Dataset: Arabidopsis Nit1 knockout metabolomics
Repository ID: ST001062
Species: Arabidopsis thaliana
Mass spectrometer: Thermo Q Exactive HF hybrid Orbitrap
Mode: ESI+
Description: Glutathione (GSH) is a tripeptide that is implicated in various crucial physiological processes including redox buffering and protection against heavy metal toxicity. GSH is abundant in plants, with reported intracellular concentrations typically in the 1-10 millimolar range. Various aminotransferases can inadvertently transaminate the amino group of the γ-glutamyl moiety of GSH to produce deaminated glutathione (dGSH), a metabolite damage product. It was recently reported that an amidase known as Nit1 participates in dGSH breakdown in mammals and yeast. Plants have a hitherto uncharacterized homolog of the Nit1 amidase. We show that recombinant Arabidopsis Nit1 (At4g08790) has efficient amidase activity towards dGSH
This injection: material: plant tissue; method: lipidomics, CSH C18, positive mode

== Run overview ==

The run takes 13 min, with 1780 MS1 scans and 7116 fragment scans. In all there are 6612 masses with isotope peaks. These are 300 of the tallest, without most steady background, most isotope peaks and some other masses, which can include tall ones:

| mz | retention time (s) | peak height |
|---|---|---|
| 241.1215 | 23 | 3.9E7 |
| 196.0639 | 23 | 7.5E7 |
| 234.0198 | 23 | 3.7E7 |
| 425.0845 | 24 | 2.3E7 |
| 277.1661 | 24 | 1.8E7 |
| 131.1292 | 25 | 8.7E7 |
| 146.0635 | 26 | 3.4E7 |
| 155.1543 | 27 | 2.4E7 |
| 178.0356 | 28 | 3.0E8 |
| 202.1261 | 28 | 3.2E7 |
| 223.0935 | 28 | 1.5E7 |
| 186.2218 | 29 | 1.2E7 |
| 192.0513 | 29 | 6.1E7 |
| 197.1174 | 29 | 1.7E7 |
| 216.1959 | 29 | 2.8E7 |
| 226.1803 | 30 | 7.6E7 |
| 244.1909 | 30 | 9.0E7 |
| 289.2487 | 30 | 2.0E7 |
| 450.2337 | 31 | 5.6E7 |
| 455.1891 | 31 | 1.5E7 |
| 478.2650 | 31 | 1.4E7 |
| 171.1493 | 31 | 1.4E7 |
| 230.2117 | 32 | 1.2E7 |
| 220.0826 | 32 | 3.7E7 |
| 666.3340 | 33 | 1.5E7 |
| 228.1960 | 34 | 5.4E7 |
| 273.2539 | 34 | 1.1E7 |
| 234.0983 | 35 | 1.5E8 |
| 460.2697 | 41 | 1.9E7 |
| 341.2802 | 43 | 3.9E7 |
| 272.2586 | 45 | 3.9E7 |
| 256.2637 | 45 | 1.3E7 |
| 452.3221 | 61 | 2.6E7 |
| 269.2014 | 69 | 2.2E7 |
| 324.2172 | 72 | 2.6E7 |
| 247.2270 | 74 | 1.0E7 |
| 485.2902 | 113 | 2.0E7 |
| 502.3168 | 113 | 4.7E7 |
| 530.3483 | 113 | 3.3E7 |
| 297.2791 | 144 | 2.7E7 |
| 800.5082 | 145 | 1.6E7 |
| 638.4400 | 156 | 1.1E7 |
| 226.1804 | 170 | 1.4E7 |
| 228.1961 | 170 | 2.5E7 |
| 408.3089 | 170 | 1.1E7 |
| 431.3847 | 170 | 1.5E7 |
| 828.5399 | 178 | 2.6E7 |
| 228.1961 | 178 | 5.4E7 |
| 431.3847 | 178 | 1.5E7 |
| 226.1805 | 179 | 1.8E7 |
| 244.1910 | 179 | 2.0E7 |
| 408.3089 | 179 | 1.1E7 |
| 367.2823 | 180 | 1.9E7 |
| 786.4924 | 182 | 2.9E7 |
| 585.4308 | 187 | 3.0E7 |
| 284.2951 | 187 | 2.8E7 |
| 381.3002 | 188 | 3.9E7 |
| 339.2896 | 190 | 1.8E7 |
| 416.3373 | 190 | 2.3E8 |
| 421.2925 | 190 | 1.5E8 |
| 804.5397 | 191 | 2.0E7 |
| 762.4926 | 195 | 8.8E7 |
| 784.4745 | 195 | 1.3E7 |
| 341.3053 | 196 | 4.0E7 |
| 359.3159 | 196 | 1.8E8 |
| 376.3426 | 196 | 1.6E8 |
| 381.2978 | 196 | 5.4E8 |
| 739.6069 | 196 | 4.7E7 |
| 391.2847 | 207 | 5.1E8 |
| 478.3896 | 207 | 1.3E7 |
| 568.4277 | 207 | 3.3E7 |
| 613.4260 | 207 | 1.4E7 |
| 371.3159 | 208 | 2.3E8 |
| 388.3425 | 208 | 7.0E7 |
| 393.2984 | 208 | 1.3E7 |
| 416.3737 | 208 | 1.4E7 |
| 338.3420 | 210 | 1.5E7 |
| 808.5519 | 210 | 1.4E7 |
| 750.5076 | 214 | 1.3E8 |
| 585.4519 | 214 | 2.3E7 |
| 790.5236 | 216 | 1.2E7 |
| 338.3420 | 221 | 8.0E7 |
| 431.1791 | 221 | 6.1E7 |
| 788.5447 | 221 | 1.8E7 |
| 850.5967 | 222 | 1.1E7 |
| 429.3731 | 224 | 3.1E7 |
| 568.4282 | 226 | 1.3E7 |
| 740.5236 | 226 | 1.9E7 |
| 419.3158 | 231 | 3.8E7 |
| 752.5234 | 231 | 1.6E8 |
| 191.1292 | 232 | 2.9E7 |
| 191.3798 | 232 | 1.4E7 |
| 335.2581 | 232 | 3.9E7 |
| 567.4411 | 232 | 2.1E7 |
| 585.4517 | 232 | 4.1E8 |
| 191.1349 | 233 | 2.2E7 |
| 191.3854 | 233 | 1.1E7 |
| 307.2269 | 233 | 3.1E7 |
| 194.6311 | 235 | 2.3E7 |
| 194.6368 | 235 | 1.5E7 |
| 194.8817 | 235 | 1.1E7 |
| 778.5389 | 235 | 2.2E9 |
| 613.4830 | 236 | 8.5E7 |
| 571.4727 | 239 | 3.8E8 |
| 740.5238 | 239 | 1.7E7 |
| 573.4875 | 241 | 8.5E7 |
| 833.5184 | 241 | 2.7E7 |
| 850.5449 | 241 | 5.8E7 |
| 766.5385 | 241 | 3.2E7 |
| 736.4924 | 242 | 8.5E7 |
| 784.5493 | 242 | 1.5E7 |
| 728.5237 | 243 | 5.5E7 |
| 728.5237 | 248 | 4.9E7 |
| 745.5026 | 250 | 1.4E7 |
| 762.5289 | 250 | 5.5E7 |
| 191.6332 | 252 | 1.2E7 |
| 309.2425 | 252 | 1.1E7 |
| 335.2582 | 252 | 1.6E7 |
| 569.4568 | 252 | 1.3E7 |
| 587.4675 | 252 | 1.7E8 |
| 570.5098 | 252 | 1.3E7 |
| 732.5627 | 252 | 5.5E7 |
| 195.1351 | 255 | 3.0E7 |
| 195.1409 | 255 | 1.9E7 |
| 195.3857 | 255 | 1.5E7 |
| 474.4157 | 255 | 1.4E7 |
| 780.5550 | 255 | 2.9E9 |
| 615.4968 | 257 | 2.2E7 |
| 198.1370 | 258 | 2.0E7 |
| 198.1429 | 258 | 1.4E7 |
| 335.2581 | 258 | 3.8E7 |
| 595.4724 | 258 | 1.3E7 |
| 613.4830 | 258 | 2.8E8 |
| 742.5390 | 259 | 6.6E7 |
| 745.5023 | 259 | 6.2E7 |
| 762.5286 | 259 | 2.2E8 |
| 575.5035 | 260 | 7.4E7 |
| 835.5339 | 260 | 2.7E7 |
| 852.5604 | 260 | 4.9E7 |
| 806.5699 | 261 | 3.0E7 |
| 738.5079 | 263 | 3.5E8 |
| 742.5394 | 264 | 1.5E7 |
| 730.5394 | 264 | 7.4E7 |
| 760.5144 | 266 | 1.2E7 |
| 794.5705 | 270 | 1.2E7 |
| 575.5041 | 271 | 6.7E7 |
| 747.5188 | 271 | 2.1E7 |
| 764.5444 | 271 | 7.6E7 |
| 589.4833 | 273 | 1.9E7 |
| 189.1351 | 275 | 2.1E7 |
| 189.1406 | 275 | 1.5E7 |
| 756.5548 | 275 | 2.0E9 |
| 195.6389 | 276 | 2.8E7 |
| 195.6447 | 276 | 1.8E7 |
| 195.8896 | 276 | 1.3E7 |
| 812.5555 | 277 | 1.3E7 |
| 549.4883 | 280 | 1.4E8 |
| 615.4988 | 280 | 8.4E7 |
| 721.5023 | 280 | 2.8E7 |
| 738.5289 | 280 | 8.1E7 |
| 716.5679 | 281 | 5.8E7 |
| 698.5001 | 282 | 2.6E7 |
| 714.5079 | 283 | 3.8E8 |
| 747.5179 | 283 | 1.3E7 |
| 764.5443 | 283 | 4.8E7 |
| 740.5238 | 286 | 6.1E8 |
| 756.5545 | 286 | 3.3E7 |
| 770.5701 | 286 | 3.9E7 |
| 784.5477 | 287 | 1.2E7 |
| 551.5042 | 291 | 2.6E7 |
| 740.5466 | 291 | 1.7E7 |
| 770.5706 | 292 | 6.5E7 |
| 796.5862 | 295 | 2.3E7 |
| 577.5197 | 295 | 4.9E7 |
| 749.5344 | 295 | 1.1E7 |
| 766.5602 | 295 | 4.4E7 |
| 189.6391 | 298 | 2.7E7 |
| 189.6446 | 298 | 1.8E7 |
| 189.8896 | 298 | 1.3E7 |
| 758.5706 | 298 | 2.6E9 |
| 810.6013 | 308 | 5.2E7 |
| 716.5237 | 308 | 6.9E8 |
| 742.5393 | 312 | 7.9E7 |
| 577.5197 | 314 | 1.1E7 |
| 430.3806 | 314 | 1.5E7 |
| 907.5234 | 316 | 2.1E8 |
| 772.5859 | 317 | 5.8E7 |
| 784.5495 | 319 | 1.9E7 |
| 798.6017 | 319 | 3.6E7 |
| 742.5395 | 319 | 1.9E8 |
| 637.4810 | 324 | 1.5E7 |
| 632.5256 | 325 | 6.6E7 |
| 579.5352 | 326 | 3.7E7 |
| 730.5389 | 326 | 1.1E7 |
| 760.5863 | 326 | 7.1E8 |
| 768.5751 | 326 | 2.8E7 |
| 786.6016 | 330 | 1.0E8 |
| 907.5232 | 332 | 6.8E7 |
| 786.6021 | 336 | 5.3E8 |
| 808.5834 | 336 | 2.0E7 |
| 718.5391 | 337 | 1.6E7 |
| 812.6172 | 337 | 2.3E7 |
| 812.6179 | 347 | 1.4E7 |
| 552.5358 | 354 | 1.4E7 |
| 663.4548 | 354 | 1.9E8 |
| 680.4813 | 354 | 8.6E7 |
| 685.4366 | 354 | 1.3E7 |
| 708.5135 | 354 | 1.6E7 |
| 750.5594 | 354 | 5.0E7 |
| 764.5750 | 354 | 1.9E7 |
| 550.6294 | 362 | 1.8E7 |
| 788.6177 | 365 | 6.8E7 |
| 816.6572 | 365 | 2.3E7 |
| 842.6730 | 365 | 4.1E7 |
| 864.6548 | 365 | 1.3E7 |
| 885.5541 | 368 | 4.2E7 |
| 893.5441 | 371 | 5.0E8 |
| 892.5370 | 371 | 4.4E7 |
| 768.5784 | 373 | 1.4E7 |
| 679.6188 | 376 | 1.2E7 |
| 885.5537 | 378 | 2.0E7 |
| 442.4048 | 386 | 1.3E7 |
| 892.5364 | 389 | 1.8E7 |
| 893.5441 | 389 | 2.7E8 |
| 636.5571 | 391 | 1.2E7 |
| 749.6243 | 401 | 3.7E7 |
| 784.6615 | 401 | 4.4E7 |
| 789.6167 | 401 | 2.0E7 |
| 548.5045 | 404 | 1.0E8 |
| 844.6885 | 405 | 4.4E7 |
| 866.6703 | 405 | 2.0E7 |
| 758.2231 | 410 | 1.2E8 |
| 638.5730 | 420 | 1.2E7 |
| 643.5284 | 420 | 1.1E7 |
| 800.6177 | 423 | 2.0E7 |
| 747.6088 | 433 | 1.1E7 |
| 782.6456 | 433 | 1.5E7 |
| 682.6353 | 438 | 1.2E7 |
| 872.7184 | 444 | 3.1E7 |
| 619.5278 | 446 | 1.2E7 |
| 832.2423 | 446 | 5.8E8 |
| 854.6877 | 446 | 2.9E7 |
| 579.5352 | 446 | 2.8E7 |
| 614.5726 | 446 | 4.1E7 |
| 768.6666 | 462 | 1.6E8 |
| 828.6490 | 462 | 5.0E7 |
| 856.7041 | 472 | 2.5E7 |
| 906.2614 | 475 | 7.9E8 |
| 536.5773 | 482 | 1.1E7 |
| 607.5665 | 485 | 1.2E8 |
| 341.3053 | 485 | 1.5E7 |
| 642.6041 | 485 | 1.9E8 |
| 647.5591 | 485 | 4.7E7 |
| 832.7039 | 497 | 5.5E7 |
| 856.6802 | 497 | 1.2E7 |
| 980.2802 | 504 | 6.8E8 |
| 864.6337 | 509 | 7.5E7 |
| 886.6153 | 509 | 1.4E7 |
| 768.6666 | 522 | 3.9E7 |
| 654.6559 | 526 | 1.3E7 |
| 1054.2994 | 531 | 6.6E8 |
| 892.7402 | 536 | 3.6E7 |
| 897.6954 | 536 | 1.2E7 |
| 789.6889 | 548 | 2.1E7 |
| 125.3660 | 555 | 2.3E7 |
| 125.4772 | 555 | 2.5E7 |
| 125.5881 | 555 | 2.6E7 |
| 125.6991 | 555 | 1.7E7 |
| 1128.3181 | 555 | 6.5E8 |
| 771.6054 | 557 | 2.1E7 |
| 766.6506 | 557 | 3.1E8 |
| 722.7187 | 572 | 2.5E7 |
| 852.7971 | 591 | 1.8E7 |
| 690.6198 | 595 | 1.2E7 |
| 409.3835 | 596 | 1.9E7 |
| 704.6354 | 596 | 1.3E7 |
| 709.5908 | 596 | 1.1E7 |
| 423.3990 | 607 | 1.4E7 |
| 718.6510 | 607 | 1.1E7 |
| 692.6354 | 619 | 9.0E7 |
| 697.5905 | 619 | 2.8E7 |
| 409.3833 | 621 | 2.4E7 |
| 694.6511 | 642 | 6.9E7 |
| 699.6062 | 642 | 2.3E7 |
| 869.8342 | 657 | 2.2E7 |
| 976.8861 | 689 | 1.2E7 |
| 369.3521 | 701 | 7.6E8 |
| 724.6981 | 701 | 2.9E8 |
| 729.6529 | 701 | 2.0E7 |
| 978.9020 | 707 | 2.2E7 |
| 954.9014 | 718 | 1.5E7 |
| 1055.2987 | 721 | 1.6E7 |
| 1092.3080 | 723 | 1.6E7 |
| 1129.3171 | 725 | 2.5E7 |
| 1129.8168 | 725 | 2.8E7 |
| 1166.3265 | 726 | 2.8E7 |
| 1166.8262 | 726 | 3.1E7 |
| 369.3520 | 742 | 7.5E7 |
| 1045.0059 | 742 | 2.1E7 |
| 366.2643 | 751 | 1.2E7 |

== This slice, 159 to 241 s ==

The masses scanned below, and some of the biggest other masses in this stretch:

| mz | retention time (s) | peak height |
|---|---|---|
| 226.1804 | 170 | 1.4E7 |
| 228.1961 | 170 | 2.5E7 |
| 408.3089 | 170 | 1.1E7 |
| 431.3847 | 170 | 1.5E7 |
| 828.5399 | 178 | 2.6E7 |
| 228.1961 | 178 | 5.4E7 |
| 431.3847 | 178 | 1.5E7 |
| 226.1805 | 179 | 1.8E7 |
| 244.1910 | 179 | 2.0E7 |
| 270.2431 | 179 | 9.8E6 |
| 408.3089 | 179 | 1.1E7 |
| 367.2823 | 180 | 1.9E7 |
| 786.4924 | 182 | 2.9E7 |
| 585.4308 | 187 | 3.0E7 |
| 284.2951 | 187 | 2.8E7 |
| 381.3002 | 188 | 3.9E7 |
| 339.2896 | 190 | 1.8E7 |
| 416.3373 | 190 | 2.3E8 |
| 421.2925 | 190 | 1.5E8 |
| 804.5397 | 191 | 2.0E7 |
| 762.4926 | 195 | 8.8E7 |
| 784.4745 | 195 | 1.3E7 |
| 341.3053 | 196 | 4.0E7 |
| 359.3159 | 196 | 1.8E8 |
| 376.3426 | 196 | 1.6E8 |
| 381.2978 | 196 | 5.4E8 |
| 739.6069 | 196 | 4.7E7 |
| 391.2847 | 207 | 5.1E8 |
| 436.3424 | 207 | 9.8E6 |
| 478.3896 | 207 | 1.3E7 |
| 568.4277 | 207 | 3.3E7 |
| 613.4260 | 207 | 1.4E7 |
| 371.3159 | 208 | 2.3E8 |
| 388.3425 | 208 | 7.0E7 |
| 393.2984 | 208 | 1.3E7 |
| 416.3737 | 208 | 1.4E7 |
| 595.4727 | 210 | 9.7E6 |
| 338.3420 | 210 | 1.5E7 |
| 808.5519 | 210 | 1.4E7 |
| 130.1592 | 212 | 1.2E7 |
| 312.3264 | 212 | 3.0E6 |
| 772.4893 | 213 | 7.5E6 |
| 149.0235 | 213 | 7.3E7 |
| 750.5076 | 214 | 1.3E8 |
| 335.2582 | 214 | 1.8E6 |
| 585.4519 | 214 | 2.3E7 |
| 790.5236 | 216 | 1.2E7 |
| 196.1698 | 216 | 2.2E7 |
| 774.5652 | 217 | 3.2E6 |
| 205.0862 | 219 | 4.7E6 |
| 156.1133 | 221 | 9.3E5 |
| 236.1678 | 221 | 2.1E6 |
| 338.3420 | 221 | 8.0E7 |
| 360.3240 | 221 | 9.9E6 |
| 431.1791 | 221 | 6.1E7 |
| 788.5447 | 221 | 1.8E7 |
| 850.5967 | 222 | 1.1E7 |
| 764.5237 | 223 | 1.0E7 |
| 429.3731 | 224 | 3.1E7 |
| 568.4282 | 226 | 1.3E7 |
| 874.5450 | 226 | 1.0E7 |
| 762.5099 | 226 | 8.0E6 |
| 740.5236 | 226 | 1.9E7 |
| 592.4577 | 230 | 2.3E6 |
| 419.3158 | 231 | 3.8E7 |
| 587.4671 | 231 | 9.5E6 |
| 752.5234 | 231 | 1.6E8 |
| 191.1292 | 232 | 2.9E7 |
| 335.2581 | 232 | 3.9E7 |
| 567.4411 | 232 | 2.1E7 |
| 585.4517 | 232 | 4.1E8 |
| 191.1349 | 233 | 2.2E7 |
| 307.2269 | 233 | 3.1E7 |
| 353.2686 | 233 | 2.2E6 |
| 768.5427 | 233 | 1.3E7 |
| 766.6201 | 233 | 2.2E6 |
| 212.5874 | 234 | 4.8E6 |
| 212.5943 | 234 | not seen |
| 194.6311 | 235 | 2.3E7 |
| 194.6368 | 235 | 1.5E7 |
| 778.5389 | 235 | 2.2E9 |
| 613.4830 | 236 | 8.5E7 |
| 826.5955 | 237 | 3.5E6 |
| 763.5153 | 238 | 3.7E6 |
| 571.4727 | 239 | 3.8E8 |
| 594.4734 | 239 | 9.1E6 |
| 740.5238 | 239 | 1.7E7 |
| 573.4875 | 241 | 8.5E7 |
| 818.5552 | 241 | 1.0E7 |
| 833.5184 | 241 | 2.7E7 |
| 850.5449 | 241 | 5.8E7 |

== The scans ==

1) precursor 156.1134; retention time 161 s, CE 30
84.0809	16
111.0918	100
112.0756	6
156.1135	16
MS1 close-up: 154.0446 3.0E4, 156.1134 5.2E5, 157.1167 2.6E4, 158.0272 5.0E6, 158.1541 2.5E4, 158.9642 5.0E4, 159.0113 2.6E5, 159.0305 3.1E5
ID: Likely formula C7H13N3O ([M+H]+, ion C7H14N3O+). Estimated probability 0.71. Class: Carboxylic acids and derivatives.
Fragment ions: 84.0809 C5H10N+ (C2H4N2O lost); 111.0918 C6H11N2+ (CH3NO lost); 112.0756 C6H10NO+ (CH4N2 lost); 156.1135 precursor

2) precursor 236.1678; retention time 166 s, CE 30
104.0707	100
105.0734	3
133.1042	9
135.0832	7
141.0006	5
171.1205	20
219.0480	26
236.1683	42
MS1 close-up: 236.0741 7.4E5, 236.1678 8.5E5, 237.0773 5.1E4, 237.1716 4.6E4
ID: Candidate ion formulas, none certain: C11H26NO2S+, score 0.78. If right, neutral C11H25NO2S, [M+H]+. If C11H26NO2S+: fragments: 171.1205 C10H19S+, 135.0832 C6H15OS+, 133.1042 C7H17S+, 104.0707 C4H10NO2+. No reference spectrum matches.

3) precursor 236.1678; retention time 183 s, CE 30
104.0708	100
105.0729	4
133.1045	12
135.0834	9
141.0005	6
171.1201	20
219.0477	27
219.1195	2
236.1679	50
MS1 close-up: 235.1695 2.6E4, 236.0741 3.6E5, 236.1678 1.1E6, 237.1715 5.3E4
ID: Candidate ion formulas, none certain: C11H26NO2S+, score 0.56. If C11H26NO2S+: fragments: 171.1201 C10H19S+, 135.0834 C6H15OS+, 133.1045 C7H17S+, 104.0708 C4H10NO2+. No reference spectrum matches.

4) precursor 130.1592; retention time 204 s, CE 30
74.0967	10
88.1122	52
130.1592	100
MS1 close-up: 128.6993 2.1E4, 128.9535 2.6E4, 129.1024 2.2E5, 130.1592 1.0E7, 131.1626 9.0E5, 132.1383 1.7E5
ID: Composition C8H20N+; not identified further. Estimated probability 1.00. Class: Organonitrogen compounds.
Fragment ions: 74.0967 C4H12N+ (C4H8 lost); 88.1122 C5H14N+ (C3H6 lost); 130.1592 precursor

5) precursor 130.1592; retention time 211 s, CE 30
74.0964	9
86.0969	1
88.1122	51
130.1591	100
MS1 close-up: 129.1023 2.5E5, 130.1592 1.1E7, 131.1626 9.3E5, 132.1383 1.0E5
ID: Composition C8H20N+; not identified further. Estimated probability 1.00. Class: Organonitrogen compounds.
Fragment ions: 74.0964 C4H12N+ (C4H8 lost); 88.1122 C5H14N+ (C3H6 lost); 130.1591 precursor

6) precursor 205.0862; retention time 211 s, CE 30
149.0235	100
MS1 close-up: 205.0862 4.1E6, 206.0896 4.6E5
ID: Composition C12H13O3+; not identified further. Estimated probability 0.97.
Fragment ions: 149.0235 C8H5O3+ (C4H8 lost)

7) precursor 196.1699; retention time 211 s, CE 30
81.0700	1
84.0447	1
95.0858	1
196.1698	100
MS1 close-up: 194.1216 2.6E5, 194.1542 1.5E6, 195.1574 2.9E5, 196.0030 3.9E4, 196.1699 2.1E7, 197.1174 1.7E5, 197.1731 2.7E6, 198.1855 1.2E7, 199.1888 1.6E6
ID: Composition C12H22NO+; not identified further. Estimated probability 1.00.
Fragment ions: 81.0700 C6H9+; 84.0447 C4H6NO+; 95.0858 C7H11+; 196.1698 precursor

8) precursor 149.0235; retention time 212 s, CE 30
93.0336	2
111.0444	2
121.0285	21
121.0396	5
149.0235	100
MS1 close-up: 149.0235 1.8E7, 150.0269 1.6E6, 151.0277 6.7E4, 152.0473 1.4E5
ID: Composition C8H5O3+; not identified further. Estimated probability 1.00.
Fragment ions: 93.0336 C6H5O+ (C2O2 lost); 121.0285 C7H5O2+ (CO lost); 149.0235 precursor

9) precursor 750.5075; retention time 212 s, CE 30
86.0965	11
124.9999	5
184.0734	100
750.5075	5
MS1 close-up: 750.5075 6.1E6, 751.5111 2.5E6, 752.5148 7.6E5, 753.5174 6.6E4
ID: Likely formula C42H72NO8P ([M+H]+, ion C42H73NO8P+). Estimated probability 0.94. Class: Glycerophospholipids.
Fragment ions: 86.0965 C5H12N+; 124.9999 C2H6O4P+; 184.0734 C5H15NO4P+; 750.5075 precursor

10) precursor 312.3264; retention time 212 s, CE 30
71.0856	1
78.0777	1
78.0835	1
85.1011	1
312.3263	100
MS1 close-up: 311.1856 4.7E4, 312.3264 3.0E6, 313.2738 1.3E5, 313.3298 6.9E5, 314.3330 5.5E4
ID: Composition C20H42NO+; not identified further. Estimated probability 0.99.
Fragment ions: 71.0856 C5H11+; 85.1011 C6H13+; 312.3263 precursor

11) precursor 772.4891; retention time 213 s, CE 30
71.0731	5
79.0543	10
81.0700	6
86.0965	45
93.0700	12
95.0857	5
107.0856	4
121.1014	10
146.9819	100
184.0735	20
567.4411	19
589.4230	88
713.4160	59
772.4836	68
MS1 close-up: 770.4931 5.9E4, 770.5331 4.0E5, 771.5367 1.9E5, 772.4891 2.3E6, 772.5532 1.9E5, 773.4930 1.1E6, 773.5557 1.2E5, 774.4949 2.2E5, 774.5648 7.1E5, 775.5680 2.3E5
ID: Appears at about the same time as scan 9, and together they fit one molecule, C42H72NO8P, as [M+H]+ there and [M+Na]+ here. From this scan alone: Precursor loses C3H9N to 713.4160. Small ions: 121.1014 C9H13+, 95.0857 C7H11+, 93.0700 C7H9+, 86.0965 C5H12N+, 81.0700 C6H9+, 79.0543 C6H7+. No confident formula. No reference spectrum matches.

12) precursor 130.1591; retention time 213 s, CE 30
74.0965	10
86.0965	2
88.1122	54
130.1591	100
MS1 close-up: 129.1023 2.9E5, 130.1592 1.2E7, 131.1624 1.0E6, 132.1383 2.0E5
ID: Composition C8H20N+; not identified further. Estimated probability 1.00. Class: Organonitrogen compounds.
Fragment ions: 74.0965 C4H12N+ (C4H8 lost); 88.1122 C5H14N+ (C3H6 lost); 130.1591 precursor

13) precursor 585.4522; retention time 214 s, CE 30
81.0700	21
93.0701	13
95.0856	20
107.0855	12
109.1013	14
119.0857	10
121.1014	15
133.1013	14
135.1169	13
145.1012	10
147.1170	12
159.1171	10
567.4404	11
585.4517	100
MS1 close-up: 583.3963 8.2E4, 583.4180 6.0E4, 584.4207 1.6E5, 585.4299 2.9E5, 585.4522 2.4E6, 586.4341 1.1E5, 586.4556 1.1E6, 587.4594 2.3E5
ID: Composition C37H61O5+; not identified further. Estimated probability 0.96.
Fragment ions: 81.0700 C6H9+; 93.0701 C7H9+; 95.0856 C7H11+; 107.0855 C8H11+; 109.1013 C8H13+; 119.0857 C9H11+; 121.1014 C9H13+; 133.1013 C10H13+; 135.1169 C10H15+; 145.1012 C11H13+; 147.1170 C11H15+; 159.1171 C12H15+; 567.4404 C37H59O4+ (H2O lost); 585.4517 precursor

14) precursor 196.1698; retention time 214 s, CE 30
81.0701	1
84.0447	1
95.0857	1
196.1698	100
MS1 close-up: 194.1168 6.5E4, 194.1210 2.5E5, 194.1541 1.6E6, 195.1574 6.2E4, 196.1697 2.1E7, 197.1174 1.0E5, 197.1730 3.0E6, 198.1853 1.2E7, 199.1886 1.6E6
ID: Composition C12H22NO+; not identified further. Estimated probability 1.00.
Fragment ions: 81.0701 C6H9+; 84.0447 C4H6NO+; 95.0857 C7H11+; 196.1698 precursor

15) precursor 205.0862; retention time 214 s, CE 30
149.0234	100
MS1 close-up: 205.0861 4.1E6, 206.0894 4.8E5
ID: Composition C12H13O3+; not identified further. Possibly formed in the source. Estimated probability 0.99.
Fragment ions: 149.0234 C8H5O3+ (C4H8 lost)

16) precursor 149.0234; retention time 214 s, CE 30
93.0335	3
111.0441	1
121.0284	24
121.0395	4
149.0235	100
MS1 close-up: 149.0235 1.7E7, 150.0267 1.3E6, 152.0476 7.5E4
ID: Composition C8H5O3+; not identified further. Estimated probability 1.00.
Fragment ions: 93.0335 C6H5O+ (C2O2 lost); 121.0284 C7H5O2+ (CO lost); 149.0235 precursor

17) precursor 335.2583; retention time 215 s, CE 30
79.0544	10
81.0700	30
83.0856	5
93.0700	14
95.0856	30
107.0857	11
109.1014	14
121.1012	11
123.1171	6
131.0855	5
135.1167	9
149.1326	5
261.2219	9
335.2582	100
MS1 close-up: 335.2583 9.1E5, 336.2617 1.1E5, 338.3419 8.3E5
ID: Composition C21H35O3+; not identified further. Estimated probability 1.00.
Fragment ions: 79.0544 C6H7+; 81.0700 C6H9+; 83.0856 C6H11+; 93.0700 C7H9+; 95.0856 C7H11+; 107.0857 C8H11+; 109.1014 C8H13+; 121.1012 C9H13+; 123.1171 C9H15+; 131.0855 C10H11+; 135.1167 C10H15+; 149.1326 C11H17+; 261.2219 C18H29O+ (C3H6O2 lost); 335.2582 precursor

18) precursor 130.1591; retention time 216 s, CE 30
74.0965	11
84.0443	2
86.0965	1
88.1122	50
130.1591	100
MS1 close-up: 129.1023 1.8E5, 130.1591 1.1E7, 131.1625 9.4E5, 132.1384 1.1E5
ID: Composition C8H20N+; not identified further. Estimated probability 1.00. Class: Organonitrogen compounds.
Fragment ions: 74.0965 C4H12N+ (C4H8 lost); 88.1122 C5H14N+ (C3H6 lost); 130.1591 precursor

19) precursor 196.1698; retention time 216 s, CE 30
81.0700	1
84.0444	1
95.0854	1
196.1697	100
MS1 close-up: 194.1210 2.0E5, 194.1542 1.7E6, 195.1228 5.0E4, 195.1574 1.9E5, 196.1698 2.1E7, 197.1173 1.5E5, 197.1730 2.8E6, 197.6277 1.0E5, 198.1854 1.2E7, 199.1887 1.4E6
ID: Composition C12H22NO+; not identified further. Estimated probability 1.00.
Fragment ions: 81.0700 C6H9+; 84.0444 C4H6NO+; 95.0854 C7H11+; 196.1697 precursor

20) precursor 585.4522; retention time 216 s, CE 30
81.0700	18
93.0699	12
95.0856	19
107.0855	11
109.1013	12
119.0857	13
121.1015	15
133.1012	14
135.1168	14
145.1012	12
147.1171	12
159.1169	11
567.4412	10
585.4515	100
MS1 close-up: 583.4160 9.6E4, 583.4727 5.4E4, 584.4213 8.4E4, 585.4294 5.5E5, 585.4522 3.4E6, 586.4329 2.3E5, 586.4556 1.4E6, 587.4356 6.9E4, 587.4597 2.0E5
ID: Composition C37H61O5+; not identified further. Estimated probability 0.96.
Fragment ions: 81.0700 C6H9+; 93.0699 C7H9+; 95.0856 C7H11+; 107.0855 C8H11+; 109.1013 C8H13+; 119.0857 C9H11+; 121.1015 C9H13+; 133.1012 C10H13+; 135.1168 C10H15+; 145.1012 C11H13+; 147.1171 C11H15+; 159.1169 C12H15+; 567.4412 C37H59O4+ (H2O lost); 585.4515 precursor

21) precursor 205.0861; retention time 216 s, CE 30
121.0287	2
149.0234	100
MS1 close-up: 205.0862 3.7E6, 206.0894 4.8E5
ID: Composition C12H13O3+; not identified further. Possibly formed in the source. Estimated probability 0.96.
Fragment ions: 149.0234 C8H5O3+ (C4H8 lost)

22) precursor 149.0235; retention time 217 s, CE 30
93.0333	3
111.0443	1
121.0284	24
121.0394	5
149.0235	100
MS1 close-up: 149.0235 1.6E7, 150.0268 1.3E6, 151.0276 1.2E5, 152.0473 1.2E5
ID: Composition C8H5O3+; not identified further. Estimated probability 1.00.
Fragment ions: 93.0333 C6H5O+ (C2O2 lost); 121.0284 C7H5O2+ (CO lost); 149.0235 precursor

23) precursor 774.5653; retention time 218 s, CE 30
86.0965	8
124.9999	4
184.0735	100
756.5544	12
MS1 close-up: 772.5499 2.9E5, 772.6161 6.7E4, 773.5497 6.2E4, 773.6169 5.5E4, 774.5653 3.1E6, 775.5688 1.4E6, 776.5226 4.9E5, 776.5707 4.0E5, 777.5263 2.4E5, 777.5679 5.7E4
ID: Likely the lipid PC 34:2;O (C42H80NO9P, [M+H]+). Estimated probability 0.87.
Fragment ions: 86.0965 C5H12N+; 124.9999 C2H6O4P+; 184.0735 C5H15NO4P+; 756.5544 C42H79NO8P+ (H2O lost)

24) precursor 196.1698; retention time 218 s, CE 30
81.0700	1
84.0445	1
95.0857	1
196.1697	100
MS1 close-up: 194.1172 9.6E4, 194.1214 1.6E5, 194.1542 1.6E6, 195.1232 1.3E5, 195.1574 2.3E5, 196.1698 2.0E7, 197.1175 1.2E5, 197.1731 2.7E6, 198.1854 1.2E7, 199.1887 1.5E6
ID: Composition C12H22NO+; not identified further. Estimated probability 1.00.
Fragment ions: 81.0700 C6H9+; 84.0445 C4H6NO+; 95.0857 C7H11+; 196.1697 precursor

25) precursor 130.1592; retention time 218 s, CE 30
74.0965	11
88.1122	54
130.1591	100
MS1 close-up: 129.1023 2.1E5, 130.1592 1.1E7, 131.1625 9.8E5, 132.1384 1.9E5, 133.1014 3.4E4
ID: Composition C8H20N+; not identified further. Estimated probability 1.00. Class: Organonitrogen compounds.
Fragment ions: 74.0965 C4H12N+ (C4H8 lost); 88.1122 C5H14N+ (C3H6 lost); 130.1591 precursor

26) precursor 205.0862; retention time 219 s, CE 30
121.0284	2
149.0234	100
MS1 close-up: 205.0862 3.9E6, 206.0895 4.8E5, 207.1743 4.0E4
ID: Composition C12H13O3+; not identified further. Possibly formed in the source. Estimated probability 1.00.
Fragment ions: 149.0234 C8H5O3+ (C4H8 lost)

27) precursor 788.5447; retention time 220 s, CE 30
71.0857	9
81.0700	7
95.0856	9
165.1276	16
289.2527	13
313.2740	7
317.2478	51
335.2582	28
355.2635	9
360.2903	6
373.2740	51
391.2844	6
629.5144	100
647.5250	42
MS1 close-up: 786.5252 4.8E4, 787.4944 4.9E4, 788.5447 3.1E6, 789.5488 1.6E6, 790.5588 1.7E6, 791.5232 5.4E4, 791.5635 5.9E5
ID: Tentative composition C42H79NO10P+. Estimated probability 0.82. Class: Glycerophospholipids.
Fragment ions: 71.0857 C5H11+; 81.0700 C6H9+; 95.0856 C7H11+; 165.1276 C11H17O+; 289.2527 C20H33O+; 313.2740 C19H37O3+; 317.2478 C21H33O2+; 335.2582 C21H35O3+; 355.2635 C24H35O2+; 360.2903 C23H38NO2+; 373.2740 C24H37O3+; 391.2844 C24H39O4+; 629.5144 C40H69O5+; 647.5250 C40H71O6+

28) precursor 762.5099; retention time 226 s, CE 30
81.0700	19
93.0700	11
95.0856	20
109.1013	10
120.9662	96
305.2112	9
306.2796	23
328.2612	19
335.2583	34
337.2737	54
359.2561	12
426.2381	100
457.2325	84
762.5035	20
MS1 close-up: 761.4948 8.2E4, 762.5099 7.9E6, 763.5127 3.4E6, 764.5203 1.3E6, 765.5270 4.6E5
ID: Small ions: 109.1013 C8H13+, 95.0856 C7H11+, 93.0700 C7H9+, 81.0700 C6H9+. No confident formula. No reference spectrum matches.

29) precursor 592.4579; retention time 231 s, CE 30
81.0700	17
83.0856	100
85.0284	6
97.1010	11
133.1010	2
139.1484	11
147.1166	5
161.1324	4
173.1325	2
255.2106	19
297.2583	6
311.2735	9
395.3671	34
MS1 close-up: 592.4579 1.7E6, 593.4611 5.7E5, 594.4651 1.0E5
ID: Tentatively Stigmasterol glucoside, CCC(C=CC(C)C1CCC2C3CC=C4CC(OC5OC(CO)C(O)C(O)C5O)CCC4(C)C3CCC12C)C(C)C or a related isomer (C35H58O6, [M+NH4]+). Estimated probability 0.63. Class: Steroids and steroid derivatives.
Fragment ions: 81.0700 C6H9+; 83.0856 C6H11+; 85.0284 C4H5O2+; 97.1010 C7H13+; 139.1484 C10H19+; 147.1166 C11H15+; 161.1324 C12H17+; 255.2106 C19H27+; 297.2583 C22H33+; 311.2735 C23H35+; 395.3671 C29H47+

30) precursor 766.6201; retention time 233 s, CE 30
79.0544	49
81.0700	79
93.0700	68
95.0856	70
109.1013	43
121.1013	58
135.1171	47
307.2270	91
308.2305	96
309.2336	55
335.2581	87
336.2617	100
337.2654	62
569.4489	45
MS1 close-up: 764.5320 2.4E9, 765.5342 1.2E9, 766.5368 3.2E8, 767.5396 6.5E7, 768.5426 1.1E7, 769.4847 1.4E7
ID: Small ions: 135.1171 C10H15+, 121.1013 C9H13+, 109.1013 C8H13+, 95.0856 C7H11+, 93.0700 C7H9+, 81.0700 C6H9+, 79.0544 C6H7+. No confident formula. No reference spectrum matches. The spectrum may be mixed.

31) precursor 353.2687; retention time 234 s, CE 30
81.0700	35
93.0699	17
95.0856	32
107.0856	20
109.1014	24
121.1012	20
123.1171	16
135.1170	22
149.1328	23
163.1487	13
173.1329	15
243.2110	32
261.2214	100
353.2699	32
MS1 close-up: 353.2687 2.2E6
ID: Tentatively the lipid MG 18:3 (C21H36O4, [M+H]+). Estimated probability 0.57.
Fragment ions: 81.0700 C6H9+; 93.0699 C7H9+; 95.0856 C7H11+; 107.0856 C8H11+; 109.1014 C8H13+; 121.1012 C9H13+; 123.1171 C9H15+; 135.1170 C10H15+; 149.1328 C11H17+; 163.1487 C12H19+; 173.1329 C13H17+; 243.2110 C18H27+; 261.2214 C18H29O+ (C3H8O3 lost); 353.2699 precursor

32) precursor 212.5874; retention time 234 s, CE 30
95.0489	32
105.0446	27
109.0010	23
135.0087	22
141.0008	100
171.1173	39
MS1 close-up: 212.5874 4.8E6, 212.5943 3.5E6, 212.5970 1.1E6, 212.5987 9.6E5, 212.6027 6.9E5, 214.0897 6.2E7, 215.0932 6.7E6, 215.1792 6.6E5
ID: No confident formula. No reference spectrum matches. The spectrum may be mixed.

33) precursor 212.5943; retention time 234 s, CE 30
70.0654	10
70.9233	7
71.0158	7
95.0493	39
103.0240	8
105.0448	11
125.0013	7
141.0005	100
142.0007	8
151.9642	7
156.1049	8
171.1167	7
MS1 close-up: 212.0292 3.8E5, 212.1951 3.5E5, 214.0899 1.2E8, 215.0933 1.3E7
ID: No confident formula. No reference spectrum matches.

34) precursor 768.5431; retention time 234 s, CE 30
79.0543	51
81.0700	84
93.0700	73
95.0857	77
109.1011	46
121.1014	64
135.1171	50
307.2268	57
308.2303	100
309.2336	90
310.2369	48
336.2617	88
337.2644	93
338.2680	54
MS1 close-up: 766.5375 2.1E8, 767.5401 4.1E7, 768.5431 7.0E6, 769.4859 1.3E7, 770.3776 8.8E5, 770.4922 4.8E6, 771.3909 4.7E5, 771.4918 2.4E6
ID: Small ions: 135.1171 C10H15+, 121.1014 C9H13+, 109.1011 C8H13+, 95.0857 C7H11+, 93.0700 C7H9+, 81.0700 C6H9+, 79.0543 C6H7+. No confident formula. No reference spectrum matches.

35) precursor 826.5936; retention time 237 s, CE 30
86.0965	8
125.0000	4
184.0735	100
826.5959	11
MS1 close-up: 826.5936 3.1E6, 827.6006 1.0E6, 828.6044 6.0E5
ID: Likely the lipid PC 38:4;O (C46H84NO9P, [M+H]+). Estimated probability 0.79.
Fragment ions: 86.0965 C5H12N+; 125.0000 C2H6O4P+; 184.0735 C5H15NO4P+; 826.5959 precursor

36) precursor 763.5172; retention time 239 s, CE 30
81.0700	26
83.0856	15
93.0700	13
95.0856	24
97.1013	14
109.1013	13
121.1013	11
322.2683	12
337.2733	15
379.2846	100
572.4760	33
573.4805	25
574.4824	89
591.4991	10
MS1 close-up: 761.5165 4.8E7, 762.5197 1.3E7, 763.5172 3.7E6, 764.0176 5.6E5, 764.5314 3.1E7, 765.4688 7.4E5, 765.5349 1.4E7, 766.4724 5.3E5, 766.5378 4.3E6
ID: Small ions: 121.1013 C9H13+, 109.1013 C8H13+, 97.1013 C7H13+, 95.0856 C7H11+, 93.0700 C7H9+, 83.0856 C6H11+, 81.0700 C6H9+. No confident formula. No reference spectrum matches.

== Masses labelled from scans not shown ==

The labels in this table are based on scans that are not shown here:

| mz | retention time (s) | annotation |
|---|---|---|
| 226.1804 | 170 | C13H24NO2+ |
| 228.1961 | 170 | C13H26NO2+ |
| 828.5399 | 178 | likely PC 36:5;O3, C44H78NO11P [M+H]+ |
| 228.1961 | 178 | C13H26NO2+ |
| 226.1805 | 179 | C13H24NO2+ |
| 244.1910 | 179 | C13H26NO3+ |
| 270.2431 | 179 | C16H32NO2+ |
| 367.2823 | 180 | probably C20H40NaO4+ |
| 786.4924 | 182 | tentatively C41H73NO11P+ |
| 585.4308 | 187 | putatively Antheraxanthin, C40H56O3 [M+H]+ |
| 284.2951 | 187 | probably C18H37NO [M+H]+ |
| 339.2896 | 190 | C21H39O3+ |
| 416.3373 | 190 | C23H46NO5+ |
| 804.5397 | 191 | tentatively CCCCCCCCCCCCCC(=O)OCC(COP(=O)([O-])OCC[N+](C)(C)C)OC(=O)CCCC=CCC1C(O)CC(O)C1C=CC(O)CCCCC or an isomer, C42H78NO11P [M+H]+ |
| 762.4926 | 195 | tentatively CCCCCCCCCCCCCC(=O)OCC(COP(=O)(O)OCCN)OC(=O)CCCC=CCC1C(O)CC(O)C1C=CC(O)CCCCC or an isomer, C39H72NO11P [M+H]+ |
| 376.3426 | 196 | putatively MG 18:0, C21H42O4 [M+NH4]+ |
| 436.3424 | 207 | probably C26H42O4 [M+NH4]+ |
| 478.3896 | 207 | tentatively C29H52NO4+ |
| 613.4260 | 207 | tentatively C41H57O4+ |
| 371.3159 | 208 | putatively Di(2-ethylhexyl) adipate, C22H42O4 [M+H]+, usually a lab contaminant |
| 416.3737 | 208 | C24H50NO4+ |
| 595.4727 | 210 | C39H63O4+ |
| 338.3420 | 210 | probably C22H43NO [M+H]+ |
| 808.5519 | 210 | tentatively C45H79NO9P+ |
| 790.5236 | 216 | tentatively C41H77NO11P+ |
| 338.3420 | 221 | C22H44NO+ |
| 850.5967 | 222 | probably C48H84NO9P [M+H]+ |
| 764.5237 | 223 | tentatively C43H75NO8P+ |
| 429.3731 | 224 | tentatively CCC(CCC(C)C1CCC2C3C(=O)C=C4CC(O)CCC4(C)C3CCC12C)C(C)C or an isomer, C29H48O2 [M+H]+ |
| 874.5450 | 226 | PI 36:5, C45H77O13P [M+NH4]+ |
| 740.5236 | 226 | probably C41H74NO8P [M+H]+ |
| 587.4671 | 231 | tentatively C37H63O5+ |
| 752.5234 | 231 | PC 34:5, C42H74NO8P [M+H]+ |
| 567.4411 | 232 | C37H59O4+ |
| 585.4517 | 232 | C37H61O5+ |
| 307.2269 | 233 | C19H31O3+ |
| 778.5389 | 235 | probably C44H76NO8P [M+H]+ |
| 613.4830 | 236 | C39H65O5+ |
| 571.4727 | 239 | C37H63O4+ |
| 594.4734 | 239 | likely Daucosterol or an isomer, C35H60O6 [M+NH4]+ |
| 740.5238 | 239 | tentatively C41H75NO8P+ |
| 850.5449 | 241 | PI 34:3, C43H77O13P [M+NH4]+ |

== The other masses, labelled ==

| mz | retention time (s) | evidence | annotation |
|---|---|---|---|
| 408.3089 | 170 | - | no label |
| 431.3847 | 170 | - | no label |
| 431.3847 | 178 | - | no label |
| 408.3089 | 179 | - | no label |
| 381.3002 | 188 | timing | probably [M+H-H2O]+ of the molecule that gives 416.3373 (C23H42O5) |
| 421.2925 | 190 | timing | probably [M+Na]+ of the molecule that gives 416.3373 (C23H42O5) |
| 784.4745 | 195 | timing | probably [M+Na]+ of the molecule that gives 762.4926 (C39H72NO11P) |
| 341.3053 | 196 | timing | probably [M+H-H2O]+ of the molecule that gives 376.3426 (putatively MG 18:0) |
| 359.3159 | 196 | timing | probably [M+H]+ of the molecule that gives 376.3426 (putatively MG 18:0) |
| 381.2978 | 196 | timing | probably [M+Na]+ of the molecule that gives 376.3426 (putatively MG 18:0) |
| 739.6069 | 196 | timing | probably [2M+Na]+ of the molecule that gives 376.3426 (putatively MG 18:0) |
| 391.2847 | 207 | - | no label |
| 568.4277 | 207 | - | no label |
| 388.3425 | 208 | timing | probably [M+NH4]+ of the molecule that gives 371.3159 (putatively Di(2-ethylhexyl) adipate), usually a lab contaminant |
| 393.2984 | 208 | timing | probably [M+Na]+ of the molecule that gives 371.3159 (putatively Di(2-ethylhexyl) adipate), usually a lab contaminant |
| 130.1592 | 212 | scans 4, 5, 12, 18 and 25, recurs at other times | C8H20N+ (perhaps background, or a peak's tail) |
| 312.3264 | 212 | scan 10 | C20H42NO+ |
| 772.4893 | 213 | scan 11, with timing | probably [M+Na]+ of the molecule that gives 750.5076 (C42H72NO8P) |
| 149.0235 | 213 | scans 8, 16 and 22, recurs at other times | C8H5O3+ (perhaps background, or a peak's tail) |
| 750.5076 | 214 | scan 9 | probably C42H72NO8P [M+H]+ |
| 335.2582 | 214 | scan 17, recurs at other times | C21H35O3+ (perhaps background, or a peak's tail) |
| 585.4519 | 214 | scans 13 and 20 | C37H61O5+ |
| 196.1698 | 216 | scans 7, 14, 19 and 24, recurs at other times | C12H22NO+ (perhaps background, or a peak's tail) |
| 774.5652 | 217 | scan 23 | likely PC 34:2;O, C42H80NO9P [M+H]+ |
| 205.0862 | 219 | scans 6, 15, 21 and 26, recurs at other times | C12H13O3+ (perhaps background, or a peak's tail) |
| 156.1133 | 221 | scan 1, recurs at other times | probably C7H13N3O [M+H]+ (perhaps background, or a peak's tail) |
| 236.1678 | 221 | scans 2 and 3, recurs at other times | no label (perhaps background, or a peak's tail) |
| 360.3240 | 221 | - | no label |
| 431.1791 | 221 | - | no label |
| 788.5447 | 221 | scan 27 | tentatively C42H79NO10P+ |
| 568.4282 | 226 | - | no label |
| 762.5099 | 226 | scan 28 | no label |
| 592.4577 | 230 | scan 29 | tentatively Stigmasterol glucoside or an isomer, C35H58O6 [M+NH4]+ |
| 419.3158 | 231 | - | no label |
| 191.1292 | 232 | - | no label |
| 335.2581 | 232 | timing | probably [M+H-H2O]+ of the molecule that gives 353.2686 (tentatively MG 18:3) |
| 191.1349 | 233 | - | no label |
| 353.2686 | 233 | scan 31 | tentatively MG 18:3, C21H36O4 [M+H]+ |
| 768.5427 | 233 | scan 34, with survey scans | probably an isotope peak of 764.5319 |
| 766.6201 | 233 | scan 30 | no label |
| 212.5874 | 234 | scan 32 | no label |
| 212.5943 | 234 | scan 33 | no label |
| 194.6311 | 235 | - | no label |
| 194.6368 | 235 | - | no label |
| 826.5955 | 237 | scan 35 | likely PC 38:4;O, C46H84NO9P [M+H]+ |
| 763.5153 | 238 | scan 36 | no label |
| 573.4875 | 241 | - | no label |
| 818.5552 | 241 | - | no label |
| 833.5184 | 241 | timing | probably [M+H]+ of the molecule that gives 850.5449 (PI 34:3) |

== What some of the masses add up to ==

- At 190 s, 3 masses probably come from one molecule, C23H42O5: 416.3373 [M+NH4]+, 421.2925 [M+Na]+ and 381.3002 [M+H-H2O]+.
- At 195 s, 2 masses probably come from one molecule, tentatively CCCCCCCCCCCCCC(=O)OCC(COP(=O)(O)OCCN)OC(=O)CCCC=CCC1C(O)CC(O)C1C=CC(O)CCCCC or an isomer (C39H72NO11P): 762.4926 [M+H]+ and 784.4745 [M+Na]+.
- At 196 s, 5 masses probably come from one molecule, putatively MG 18:0 (C21H42O4): 376.3426 [M+NH4]+, 359.3159 [M+H]+, 381.2978 [M+Na]+, 341.3053 [M+H-H2O]+ and 739.6069 [2M+Na]+.
- At 208 s, 3 masses probably come from one molecule, putatively Di(2-ethylhexyl) adipate (C22H42O4), usually a lab contaminant: 371.3159 [M+H]+, 393.2984 [M+Na]+ and 388.3425 [M+NH4]+.
- At 214 s, 2 masses probably come from one molecule, C42H72NO8P: 750.5076 [M+H]+ and 772.4893 [M+Na]+.
- At 233 s, 2 masses probably come from one molecule, tentatively MG 18:3 (C21H36O4): 353.2686 [M+H]+ and 335.2581 [M+H-H2O]+.
- At 241 s, 2 masses probably come from one molecule, PI 34:3 (C43H77O13P): 850.5449 [M+NH4]+ and 833.5184 [M+H]+.